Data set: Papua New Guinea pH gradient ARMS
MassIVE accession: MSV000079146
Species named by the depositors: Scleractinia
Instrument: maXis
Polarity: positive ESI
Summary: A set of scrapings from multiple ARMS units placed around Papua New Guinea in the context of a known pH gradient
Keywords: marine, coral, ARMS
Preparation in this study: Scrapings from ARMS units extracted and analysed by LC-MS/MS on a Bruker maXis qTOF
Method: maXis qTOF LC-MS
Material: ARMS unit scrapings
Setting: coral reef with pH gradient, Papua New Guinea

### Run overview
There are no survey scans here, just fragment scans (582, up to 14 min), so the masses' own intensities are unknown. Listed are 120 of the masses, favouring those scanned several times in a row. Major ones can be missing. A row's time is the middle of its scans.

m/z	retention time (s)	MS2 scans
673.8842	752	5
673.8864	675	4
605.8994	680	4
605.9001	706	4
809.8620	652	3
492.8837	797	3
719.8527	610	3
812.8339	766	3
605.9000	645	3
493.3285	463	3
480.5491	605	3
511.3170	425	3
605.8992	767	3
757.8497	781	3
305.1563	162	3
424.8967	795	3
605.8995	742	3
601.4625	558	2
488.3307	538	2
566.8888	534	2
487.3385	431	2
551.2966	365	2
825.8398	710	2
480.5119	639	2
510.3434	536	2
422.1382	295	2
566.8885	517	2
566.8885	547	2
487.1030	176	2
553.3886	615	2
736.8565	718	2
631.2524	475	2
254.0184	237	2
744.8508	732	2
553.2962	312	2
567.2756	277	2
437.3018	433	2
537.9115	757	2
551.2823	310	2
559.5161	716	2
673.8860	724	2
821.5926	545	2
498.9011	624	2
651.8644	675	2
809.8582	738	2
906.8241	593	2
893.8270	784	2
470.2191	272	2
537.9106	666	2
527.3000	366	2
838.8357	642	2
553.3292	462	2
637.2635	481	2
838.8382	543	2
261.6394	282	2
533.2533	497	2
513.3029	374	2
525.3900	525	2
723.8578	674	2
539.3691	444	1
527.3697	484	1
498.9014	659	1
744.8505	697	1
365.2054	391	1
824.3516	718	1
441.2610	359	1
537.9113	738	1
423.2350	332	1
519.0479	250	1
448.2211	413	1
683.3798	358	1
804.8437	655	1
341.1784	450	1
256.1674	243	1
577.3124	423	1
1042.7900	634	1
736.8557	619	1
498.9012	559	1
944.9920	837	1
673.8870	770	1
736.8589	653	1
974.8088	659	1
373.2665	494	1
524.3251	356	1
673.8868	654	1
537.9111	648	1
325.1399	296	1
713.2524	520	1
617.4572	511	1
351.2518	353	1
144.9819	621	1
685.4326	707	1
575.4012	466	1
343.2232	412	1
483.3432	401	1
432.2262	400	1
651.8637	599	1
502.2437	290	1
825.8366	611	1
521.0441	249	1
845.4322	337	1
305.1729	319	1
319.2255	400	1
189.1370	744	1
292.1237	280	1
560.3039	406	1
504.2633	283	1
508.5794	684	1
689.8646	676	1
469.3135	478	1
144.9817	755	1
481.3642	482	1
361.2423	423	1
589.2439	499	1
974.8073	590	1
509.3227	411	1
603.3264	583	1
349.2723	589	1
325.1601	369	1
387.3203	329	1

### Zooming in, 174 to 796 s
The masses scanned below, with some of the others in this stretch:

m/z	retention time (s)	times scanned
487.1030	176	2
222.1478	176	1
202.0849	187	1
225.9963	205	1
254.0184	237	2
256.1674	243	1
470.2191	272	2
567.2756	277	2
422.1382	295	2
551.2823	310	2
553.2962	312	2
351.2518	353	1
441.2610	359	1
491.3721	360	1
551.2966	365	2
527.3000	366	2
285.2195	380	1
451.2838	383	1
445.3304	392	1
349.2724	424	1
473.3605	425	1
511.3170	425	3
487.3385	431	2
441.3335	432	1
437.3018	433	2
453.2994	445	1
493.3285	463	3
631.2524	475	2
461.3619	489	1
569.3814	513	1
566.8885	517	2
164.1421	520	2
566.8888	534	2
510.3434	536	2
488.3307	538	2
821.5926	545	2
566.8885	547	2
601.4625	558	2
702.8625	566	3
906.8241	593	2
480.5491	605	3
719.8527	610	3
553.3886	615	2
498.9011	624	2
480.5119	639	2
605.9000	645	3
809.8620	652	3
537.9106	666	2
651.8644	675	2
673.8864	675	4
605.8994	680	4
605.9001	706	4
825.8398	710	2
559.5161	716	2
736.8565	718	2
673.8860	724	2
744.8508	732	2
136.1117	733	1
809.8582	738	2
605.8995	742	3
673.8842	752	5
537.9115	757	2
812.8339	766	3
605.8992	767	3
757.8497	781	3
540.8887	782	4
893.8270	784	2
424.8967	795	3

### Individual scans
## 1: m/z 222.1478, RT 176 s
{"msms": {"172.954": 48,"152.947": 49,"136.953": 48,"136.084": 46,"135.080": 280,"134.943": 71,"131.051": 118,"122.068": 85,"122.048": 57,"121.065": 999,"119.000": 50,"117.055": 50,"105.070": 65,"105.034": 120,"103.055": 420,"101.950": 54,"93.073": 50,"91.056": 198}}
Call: Tentatively [(2S)-1-methoxy-1-oxo-3-phenylpropan-2-yl]-trimethylazanium, COC(=O)C(Cc1ccccc1)[N+](C)(C)C (C13H20NO2, [M]+). (p = 0.67).
Ranked candidates for C13H20NO2 [M]+:
[(2S)-1-methoxy-1-oxo-3-phenylpropan-2-yl]-trimethylazanium, COC(=O)C(Cc1ccccc1)[N+](C)(C)C: 67%
none of these: 33%
Fragment ions:
135.080 C9H11O+
121.065 C8H9O+
105.070 C8H9+
105.034 C7H5O+
103.055 C8H7+

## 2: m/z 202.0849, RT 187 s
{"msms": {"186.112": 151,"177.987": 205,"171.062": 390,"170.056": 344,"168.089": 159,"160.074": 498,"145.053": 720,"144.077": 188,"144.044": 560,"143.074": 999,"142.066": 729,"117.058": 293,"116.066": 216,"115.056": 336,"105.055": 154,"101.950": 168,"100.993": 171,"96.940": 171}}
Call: Composition C12H12NO2+; not identified further. Much of the strong signal is not assigned to this ion.

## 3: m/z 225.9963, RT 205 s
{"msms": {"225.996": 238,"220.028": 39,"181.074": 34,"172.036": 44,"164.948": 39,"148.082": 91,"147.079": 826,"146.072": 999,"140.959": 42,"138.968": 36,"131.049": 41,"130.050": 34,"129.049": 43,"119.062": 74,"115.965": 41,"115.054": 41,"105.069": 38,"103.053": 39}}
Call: Ion formula probably C8H9BrN3+. (p = 0.58).
Fragment ions:
225.996 precursor
146.072 C8H8N3+
119.062 C7H7N2+

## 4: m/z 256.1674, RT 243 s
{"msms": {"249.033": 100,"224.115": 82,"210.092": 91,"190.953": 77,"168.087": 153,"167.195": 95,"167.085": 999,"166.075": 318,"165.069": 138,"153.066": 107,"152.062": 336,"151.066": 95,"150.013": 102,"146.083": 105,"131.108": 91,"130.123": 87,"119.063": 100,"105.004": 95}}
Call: Ion formula probably C17H22NO+. (p = 0.85).
Fragment ions:
167.085 C13H11+
130.123 C7H16NO+

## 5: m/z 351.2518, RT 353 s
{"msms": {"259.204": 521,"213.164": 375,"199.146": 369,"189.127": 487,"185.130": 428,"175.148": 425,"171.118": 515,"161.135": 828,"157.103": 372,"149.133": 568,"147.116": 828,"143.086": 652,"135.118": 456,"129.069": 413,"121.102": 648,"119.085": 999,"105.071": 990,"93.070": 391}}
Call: Ion C21H35O4+, likely [M+H]+ of C21H34O4; structure open. (p = 0.85).
Fragment ions:
259.204 C18H27O+
189.127 C13H17O+
175.148 C13H19+
171.118 C13H15+
149.133 C11H17+
147.116 C11H15+
143.086 C11H11+
135.118 C10H15+
129.069 C10H9+
121.102 C9H13+
119.085 C9H11+
105.071 C8H9+
93.070 C7H9+

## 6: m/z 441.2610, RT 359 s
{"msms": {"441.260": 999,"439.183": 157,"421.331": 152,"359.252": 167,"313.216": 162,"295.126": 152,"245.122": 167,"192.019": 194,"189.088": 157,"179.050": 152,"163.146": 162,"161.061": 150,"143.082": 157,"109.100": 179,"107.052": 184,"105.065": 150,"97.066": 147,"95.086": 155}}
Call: Ion formula probably C27H37O5+. The call may need more than this one scan.

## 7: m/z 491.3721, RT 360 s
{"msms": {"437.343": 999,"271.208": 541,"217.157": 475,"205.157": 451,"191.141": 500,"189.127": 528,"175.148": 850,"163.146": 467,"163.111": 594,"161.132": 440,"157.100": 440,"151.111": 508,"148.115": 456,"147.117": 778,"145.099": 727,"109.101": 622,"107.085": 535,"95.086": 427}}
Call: Ion formula probably C30H51O5+. (p = 0.85).
Fragment ions:
437.343 C30H45O2+
271.208 C19H27O+
217.157 C15H21O+
205.157 C14H21O+
191.141 C13H19O+
189.127 C13H17O+
175.148 C13H19+
163.146 C12H19+
163.111 C11H15O+
161.132 C12H17+
157.100 C12H13+
151.111 C10H15O+
147.117 C11H15+
145.099 C11H13+
109.101 C8H13+
107.085 C8H11+
95.086 C7H11+

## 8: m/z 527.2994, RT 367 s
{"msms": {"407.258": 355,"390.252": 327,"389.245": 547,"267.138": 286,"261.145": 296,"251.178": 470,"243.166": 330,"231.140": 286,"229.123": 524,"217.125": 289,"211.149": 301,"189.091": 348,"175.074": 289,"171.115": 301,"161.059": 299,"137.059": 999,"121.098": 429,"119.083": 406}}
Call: Ion formula probably C31H43O7+. (p = 0.54).
Fragment ions:
407.258 C27H35O3+
389.245 C27H33O2+
267.138 C18H19O2+
261.145 C16H21O3+
251.178 C19H23+
231.140 C15H19O2+
229.123 C15H17O2+
211.149 C16H19+
189.091 C12H13O2+
175.074 C11H11O2+
171.115 C13H15+
161.059 C10H9O2+
137.059 C8H9O2+

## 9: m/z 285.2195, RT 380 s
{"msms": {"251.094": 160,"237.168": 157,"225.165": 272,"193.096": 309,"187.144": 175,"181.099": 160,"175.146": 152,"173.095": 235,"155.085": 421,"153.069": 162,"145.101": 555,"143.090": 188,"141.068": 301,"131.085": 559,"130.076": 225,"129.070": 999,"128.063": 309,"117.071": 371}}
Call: Ion formula probably C20H29O+. (p = 0.66).
Fragment ions:
225.165 C17H21+
175.146 C13H19+
173.095 C12H13O+
155.085 C12H11+
153.069 C12H9+
145.101 C11H13+
141.068 C11H9+
131.085 C10H11+
129.070 C10H9+
117.071 C9H9+

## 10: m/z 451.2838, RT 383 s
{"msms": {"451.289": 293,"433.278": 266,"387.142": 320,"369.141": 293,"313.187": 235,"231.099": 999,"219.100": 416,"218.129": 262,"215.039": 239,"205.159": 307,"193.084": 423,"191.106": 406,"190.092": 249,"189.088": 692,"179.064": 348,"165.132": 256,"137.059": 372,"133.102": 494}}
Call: Ion formula probably C29H39O4+. This ion alone may not settle the call. Much of the strong signal is not assigned to this ion.

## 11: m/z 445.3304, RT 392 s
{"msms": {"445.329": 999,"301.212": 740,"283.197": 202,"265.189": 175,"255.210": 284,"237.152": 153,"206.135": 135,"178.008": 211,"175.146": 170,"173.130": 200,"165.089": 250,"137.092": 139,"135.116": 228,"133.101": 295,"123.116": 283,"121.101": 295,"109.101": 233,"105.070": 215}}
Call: Ion formula probably C28H45O4+. (p = 0.54).
Ranked candidates for C28H44O4 [M+H]+:
COC(=O)C1CCC2(C)C1CCC1C2CCC2(C)C1CC1OC3(CCC(C)CO3)C(C)C12: 12%
CC1CCC2(OC1)OC1CC3C4CCC5CC(C(=O)O)CCC5(C)C4CCC3(C)C1C2C: 8%
CC1CCC2(OC3CC4C5CCC6CC(O)CCC6(C)C5CCC4(C)C3C2C)C(=O)OC1: 4%
none of these: 76%
Fragment ions:
445.329 precursor
301.212 C20H29O2+
255.210 C19H27+
175.146 C13H19+
173.130 C13H17+
165.089 C10H13O2+
135.116 C10H15+
133.101 C10H13+
123.116 C9H15+
121.101 C9H13+
109.101 C8H13+
105.070 C8H9+

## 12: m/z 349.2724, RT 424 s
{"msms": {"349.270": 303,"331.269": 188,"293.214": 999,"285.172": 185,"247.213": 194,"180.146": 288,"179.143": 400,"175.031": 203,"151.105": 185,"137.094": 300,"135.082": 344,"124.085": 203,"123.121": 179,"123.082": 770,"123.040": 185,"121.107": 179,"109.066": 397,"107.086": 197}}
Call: Ion formula probably C22H37O3+. Much of the strong signal is not assigned to this ion.

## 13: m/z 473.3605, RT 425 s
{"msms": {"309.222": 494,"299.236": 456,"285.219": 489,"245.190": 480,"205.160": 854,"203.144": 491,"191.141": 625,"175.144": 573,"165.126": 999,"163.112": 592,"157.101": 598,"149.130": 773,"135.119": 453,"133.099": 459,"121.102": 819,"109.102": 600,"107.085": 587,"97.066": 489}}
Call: Ion C30H49O4+, likely [M+H]+ of C30H48O4; structure open. (p = 0.71).
Ranked candidates for C30H48O4 [M+H]+:
C=C(C)C(O)C(O)CC(C)C1=C2CC(O)C3C4(C)CCC(=O)C(C)(C)C4CCC3(C)C2(C)CC1: 6%
CC(C)=CCCC(C)(O)C1CCC2(C)C1C(=O)CC1C3(C)CCC(=O)C(C)(C)C3C(O)CC12C: 4%
none of these: 90%
Fragment ions:
299.236 C21H31O+
285.219 C20H29O+
245.190 C17H25O+
205.160 C14H21O+
203.144 C14H19O+
191.141 C13H19O+
165.126 C11H17O+
163.112 C11H15O+
157.101 C12H13+
149.130 C11H17+
133.099 C10H13+
121.102 C9H13+
109.102 C8H13+
107.085 C8H11+
97.066 C6H9O+

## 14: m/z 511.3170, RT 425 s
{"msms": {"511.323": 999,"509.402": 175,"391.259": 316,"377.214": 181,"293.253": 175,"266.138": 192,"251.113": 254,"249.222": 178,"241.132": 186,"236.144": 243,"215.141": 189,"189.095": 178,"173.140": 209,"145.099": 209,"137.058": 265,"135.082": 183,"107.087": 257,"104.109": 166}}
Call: Elutes with scan 13, and together they fit one molecule, C30H48O4, as [M+H]+ there and [M+K]+ here. That would make the ion C30H48KO4+.

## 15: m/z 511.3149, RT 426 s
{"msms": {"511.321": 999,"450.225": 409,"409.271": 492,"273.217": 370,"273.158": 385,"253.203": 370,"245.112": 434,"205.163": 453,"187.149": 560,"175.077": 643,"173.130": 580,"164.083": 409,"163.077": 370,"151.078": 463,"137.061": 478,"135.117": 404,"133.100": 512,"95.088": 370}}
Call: Appears at about the same time as scan 13, and together they fit one molecule, C30H48O4, as [M+H]+ there and [M+K]+ here. The ion is then C30H48KO4+.

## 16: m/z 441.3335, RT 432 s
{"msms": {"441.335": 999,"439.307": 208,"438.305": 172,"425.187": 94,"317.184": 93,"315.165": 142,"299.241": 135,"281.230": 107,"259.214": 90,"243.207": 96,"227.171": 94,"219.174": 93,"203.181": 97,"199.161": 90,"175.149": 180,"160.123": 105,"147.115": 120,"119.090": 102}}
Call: Ion formula probably C27H46NaO3+. This ion alone may not settle the call.

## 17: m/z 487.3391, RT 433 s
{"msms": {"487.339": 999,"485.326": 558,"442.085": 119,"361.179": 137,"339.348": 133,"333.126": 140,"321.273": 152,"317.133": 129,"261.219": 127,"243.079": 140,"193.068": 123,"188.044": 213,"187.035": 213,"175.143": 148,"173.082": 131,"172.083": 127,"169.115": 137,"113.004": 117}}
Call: Ion formula probably C28H48NaO5+. This ion alone may not settle the call.

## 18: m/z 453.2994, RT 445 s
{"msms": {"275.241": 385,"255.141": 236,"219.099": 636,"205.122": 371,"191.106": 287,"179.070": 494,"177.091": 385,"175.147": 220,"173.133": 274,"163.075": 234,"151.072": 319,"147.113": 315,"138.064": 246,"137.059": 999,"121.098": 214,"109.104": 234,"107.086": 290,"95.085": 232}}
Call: Ion formula probably C29H41O4+. (p = 0.57).
Ranked candidates for C29H40O4 [M+H]+:
dihydrocelastrol, Cc1c(O)c(O)cc2c1CC=C1C2(C)CCC2(C)C3CC(C)(C(=O)O)CCC3(C)CCC12C: 41%
none of these: 59%
Fragment ions:
219.099 C13H15O3+
205.122 C13H17O2+
191.106 C12H15O2+
179.070 C10H11O3+
177.091 C11H13O2+
175.147 C13H19+
173.133 C13H17+
163.075 C10H11O2+
137.059 C8H9O2+
107.086 C8H11+
95.085 C7H11+

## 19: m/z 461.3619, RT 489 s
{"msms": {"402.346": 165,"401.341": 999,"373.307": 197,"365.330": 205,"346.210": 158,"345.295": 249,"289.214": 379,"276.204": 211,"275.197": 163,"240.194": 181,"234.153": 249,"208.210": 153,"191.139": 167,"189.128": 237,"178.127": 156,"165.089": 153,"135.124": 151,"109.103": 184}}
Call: Ion formula probably C29H49O4+. Much of the strong signal is not assigned to this ion.

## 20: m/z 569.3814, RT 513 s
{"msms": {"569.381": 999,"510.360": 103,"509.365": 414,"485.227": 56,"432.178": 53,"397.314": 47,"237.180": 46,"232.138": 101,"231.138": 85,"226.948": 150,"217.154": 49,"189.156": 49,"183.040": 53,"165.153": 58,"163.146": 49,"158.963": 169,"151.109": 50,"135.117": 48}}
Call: Ion formula probably C33H54NaO6+.

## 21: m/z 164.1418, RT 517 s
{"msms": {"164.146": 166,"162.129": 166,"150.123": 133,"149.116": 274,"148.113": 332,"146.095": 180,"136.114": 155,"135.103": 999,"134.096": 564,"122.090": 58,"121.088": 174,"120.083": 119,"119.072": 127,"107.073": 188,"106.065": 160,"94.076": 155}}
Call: Ion C11H18N+, likely [M+H]+ of C11H17N; structure open. (p = 0.88).
Fragment ions:
148.113 C10H14N+
134.096 C9H12N+
106.065 C7H8N+

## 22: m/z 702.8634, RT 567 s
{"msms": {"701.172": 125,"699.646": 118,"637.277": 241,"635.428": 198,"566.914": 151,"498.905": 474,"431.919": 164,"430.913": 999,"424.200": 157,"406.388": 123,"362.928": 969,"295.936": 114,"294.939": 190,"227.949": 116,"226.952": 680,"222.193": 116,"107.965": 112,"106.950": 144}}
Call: Likely salt cluster ion. A better scan would help confirm this. (p = 0.74)

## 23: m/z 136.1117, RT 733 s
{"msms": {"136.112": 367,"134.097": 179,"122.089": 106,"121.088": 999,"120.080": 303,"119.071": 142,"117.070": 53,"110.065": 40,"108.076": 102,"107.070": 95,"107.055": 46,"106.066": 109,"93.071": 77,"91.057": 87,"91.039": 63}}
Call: Ion formula probably C9H14N+. A better scan would help confirm this. (p = 0.62).
Fragment ions:
136.112 precursor
120.080 C8H10N+
106.066 C7H8N+
93.071 C7H9+

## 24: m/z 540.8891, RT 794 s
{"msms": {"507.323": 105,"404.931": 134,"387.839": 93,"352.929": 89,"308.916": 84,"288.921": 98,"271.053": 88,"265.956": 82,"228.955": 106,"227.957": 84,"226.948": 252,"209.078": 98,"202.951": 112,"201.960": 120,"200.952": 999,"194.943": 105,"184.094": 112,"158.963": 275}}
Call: Likely inorganic or metal-containing ion. A better scan would help confirm this. (p = 0.67)

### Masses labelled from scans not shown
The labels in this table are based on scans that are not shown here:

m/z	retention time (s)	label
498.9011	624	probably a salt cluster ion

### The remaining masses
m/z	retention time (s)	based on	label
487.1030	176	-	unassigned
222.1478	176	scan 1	tentatively [(2S)-1-methoxy-1-oxo-3-phenylpropan-2-yl]-trimethylazanium, C13H20NO2 [M]+
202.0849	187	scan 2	probably C12H12NO2+ (the spectrum may be mixed)
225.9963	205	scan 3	tentatively C8H9BrN3+
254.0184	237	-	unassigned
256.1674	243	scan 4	tentatively C17H22NO+
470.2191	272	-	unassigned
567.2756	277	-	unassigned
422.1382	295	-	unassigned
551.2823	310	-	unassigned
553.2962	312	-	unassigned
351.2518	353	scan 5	probably C21H34O4 [M+H]+
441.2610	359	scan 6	tentatively C27H37O5+
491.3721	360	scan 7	tentatively C30H51O5+
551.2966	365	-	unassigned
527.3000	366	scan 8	tentatively C31H43O7+
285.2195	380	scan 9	tentatively C20H29O+
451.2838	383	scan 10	tentatively C29H39O4+ (the spectrum may be mixed)
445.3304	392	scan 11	tentatively C28H45O4+
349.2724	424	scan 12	tentatively C22H37O3+ (the spectrum may be mixed)
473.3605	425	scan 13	probably C30H48O4 [M+H]+
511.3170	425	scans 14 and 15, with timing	probably [M+K]+ of the molecule that gives 473.3605 (C30H48O4)
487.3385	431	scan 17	tentatively C28H48NaO5+
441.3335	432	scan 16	tentatively C27H46NaO3+
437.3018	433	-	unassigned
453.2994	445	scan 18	tentatively C29H41O4+
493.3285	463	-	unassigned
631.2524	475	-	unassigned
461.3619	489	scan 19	tentatively C29H49O4+ (the spectrum may be mixed)
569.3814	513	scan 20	tentatively C33H54NaO6+
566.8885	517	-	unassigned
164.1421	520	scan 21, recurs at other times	probably C11H17N [M+H]+ (perhaps background, or a peak's tail)
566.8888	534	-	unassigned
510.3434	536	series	likely an ethoxylated polymer, in a series 44.026 Da apart in neutral mass
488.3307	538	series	likely an ethoxylated polymer, in a series 44.026 Da apart in neutral mass
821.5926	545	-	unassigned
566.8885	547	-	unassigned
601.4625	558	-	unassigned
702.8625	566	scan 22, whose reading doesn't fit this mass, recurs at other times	unassigned (perhaps background, or a peak's tail)
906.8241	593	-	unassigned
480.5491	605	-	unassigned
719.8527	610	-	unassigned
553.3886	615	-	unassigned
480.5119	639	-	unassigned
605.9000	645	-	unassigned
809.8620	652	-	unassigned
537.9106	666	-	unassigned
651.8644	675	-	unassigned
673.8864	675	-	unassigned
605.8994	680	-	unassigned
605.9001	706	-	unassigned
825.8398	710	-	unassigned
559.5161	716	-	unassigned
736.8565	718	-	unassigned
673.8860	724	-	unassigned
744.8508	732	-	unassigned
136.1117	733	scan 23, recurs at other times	tentatively C9H14N+ (perhaps background, or a peak's tail)
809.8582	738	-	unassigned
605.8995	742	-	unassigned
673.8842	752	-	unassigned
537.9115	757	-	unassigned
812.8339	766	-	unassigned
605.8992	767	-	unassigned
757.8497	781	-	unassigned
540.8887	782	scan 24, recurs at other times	probably an inorganic or metal-containing ion (perhaps background, or a peak's tail)
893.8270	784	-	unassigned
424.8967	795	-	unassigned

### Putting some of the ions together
- At 425 s, 2 masses probably come from one molecule, C30H48O4: 473.3605 [M+H]+ and 511.3170 [M+K]+.